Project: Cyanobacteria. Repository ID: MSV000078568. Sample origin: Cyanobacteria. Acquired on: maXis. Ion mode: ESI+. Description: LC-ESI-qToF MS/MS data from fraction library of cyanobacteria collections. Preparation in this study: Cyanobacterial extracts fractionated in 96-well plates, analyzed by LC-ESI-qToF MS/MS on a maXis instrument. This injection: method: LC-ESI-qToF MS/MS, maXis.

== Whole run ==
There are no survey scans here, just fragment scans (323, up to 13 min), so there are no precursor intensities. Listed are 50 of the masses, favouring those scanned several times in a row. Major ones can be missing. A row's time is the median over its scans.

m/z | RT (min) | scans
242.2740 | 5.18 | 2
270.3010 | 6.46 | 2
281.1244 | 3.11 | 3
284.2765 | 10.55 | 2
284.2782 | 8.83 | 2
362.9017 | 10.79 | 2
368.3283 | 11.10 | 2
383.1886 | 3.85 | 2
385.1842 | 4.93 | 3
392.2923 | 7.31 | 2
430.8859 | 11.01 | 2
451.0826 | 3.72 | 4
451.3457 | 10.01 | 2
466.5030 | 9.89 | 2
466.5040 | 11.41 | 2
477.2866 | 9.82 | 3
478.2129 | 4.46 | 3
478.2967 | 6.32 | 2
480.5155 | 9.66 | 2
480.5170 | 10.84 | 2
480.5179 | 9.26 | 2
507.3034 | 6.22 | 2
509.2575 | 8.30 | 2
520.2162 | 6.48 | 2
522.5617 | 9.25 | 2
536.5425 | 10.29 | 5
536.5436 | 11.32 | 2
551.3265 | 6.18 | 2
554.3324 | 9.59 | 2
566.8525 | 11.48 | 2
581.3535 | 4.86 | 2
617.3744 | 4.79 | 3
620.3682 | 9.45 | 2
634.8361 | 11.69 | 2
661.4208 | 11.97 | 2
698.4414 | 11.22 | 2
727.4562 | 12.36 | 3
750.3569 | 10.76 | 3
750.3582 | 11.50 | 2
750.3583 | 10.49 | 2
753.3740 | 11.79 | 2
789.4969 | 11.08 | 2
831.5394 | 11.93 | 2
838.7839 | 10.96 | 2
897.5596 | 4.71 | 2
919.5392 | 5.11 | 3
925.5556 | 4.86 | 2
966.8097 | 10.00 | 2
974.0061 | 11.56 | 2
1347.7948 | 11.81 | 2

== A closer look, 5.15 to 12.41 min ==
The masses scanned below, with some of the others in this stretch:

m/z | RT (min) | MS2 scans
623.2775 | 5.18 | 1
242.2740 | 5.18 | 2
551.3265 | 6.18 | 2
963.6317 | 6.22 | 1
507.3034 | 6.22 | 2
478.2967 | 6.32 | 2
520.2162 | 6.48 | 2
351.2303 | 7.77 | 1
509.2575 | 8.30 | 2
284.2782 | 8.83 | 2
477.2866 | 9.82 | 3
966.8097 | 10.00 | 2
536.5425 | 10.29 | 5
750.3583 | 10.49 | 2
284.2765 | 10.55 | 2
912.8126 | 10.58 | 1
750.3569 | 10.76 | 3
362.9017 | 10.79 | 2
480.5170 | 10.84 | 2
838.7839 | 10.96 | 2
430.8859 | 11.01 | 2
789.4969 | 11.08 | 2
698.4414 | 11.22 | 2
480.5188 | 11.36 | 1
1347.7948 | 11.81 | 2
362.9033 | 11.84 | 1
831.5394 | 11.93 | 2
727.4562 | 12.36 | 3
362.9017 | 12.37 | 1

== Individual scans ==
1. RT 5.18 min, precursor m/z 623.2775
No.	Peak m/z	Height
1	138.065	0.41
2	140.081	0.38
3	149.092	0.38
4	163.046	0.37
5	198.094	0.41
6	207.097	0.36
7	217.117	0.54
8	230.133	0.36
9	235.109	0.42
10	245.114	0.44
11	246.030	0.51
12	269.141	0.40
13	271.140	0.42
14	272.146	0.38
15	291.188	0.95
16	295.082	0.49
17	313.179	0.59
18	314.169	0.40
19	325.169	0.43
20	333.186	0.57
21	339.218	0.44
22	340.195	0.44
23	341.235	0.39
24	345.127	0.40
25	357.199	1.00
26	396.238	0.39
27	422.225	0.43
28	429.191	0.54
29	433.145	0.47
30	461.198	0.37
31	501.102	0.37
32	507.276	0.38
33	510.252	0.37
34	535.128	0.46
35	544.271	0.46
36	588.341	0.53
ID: Best ion formula, uncertain: C25H43N4O14+. Estimated probability 0.56.
Fragment ions:
  340.195 C14H30NO8+
  333.186 C23H25O2+
  314.169 C14H24N3O5+
  269.141 C15H17N4O+
  245.114 C10H17N2O5+
  217.117 C9H17N2O4+
  207.097 C7H15N2O5+
  149.092 C5H13N2O3+
  140.081 C6H10N3O+
  138.065 C6H8N3O+
Ranked candidates for C25H42N4O14 [M+H]+:
  0.46 Allosamidin, CC(=O)NC1C(OC2C(CO)OC(OC3C(O)C4N=C(N(C)C)OC4C3CO)C(NC(C)=O)C2O)OC(CO)C(O)C1O
  0.54 not listed

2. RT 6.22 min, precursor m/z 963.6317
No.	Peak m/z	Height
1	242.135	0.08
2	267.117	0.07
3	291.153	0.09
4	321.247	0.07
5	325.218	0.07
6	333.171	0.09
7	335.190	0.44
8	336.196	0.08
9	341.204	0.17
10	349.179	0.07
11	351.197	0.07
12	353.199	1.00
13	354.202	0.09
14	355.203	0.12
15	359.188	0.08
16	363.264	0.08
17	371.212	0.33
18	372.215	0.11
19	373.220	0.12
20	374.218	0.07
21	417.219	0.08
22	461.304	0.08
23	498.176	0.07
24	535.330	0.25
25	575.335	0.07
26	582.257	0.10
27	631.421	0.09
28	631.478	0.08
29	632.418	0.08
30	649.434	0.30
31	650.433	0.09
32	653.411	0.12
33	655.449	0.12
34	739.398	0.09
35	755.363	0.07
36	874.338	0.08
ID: C52H92NaO14+; most likely C26H46O7 as [2M+Na]+. No structure assigned. This ion alone may not settle the call. Estimated probability 0.72.
Fragment ions:
  575.335 C27H52NaO11+
  535.330 C30H47O8+
  353.199 C19H29O6+
  325.218 C22H29O2+
  291.153 C15H24NaO4+

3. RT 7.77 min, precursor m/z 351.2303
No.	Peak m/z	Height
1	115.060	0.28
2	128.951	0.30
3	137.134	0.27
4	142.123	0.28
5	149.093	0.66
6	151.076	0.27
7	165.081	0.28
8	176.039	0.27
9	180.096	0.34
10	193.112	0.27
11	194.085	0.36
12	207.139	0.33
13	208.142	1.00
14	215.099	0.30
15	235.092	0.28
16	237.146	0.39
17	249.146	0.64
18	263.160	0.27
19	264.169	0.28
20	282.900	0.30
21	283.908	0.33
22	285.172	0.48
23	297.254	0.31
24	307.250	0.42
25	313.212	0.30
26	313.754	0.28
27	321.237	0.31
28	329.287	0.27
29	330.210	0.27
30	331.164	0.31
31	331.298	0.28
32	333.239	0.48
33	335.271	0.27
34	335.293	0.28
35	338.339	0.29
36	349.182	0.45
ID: Ion formula C22H32NaO2+; adduct and structure open. This ion alone may not settle the call.

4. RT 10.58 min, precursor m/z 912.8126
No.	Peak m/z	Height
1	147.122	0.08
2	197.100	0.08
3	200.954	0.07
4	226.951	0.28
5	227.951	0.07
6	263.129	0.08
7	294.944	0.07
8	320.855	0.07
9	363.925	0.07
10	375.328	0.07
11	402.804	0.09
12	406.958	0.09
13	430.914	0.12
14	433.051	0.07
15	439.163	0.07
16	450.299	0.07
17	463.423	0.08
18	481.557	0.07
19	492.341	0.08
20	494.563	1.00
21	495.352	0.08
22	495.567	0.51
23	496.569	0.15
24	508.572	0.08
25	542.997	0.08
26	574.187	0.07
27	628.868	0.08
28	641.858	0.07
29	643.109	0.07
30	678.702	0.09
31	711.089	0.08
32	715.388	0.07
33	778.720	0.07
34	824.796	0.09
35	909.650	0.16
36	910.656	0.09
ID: Best ion formula, uncertain: C58H106NO6+. This scan alone may not settle the call. Some main peaks are unassigned, so the spectrum may be mixed.

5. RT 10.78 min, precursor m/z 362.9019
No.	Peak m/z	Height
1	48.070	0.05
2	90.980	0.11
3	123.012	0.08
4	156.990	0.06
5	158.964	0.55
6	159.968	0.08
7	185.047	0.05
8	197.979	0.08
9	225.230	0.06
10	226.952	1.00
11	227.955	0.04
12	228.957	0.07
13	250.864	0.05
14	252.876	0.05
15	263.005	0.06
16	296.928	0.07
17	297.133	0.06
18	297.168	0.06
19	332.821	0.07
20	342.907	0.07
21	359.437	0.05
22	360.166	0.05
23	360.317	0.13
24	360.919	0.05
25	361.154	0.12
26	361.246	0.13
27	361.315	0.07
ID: Reads as inorganic or metal-containing ion. This scan alone may not settle the call. Estimated probability 0.64.

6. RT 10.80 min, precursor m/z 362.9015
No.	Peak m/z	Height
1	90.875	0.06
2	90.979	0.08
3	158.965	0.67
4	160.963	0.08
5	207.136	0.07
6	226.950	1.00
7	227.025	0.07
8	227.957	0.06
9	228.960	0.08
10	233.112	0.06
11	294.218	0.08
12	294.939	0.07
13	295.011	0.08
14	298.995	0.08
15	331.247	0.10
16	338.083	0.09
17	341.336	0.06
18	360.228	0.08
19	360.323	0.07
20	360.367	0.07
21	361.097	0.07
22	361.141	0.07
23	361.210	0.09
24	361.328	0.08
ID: Reads as inorganic or metal-containing ion. This scan alone may not settle the call. Estimated probability 0.61.

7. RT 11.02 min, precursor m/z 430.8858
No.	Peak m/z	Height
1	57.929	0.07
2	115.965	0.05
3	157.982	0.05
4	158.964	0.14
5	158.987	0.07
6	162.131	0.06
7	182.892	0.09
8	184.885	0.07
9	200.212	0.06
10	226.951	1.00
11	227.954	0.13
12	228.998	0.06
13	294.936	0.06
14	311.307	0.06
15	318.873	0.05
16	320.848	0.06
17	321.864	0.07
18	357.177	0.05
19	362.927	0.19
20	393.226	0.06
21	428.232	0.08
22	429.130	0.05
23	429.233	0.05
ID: Reads as inorganic or metal-containing ion. This scan alone may not settle the call. Estimated probability 0.67.

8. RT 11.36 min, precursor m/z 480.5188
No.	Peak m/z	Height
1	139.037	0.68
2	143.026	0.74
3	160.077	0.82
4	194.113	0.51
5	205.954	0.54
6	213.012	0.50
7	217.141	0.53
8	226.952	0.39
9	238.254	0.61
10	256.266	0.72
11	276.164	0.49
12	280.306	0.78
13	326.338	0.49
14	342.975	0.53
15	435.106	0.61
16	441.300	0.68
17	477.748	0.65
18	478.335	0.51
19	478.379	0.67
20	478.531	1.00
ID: Best ion formula, uncertain: C32H66NO+. This scan alone may not settle the call.

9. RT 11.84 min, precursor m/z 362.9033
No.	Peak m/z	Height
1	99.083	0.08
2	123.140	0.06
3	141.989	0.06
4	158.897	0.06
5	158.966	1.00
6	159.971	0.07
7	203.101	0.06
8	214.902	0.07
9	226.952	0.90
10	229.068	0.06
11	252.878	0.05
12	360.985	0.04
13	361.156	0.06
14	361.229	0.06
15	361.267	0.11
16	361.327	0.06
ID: Reads as inorganic or metal-containing ion. Estimated probability 0.80.

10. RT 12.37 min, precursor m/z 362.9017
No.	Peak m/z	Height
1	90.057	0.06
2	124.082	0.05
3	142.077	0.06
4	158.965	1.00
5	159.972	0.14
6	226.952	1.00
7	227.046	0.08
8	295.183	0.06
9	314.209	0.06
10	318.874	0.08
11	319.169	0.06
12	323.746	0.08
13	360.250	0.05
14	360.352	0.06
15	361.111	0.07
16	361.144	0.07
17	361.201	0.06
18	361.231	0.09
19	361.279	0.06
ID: Reads as inorganic or metal-containing ion. Estimated probability 0.80.

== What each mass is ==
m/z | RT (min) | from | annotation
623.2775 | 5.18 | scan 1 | tentatively C25H43N4O14+
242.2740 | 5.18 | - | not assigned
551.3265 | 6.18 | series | probably an ethoxylated polymer, in a series 44.026 Da apart in neutral mass
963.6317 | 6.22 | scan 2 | probably C26H46O7 [2M+Na]+
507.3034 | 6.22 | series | probably an ethoxylated polymer, in a series 44.026 Da apart in neutral mass
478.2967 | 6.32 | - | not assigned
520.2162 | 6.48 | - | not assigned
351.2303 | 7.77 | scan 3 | probably C22H32NaO2+
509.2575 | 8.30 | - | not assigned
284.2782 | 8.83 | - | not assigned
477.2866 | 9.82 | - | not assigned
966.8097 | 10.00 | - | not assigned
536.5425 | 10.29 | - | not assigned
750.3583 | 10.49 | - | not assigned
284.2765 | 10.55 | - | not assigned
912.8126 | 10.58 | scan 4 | tentatively C58H106NO6+ (the spectrum may be mixed)
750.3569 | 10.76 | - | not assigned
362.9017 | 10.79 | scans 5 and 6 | probably an inorganic or metal-containing ion
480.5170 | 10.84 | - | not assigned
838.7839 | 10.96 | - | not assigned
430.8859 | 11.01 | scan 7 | probably an inorganic or metal-containing ion
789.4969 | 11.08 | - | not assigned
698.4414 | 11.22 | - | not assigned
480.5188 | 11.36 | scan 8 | tentatively C32H66NO+
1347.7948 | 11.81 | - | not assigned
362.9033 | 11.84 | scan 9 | probably an inorganic or metal-containing ion
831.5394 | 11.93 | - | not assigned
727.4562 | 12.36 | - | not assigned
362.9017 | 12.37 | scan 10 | probably an inorganic or metal-containing ion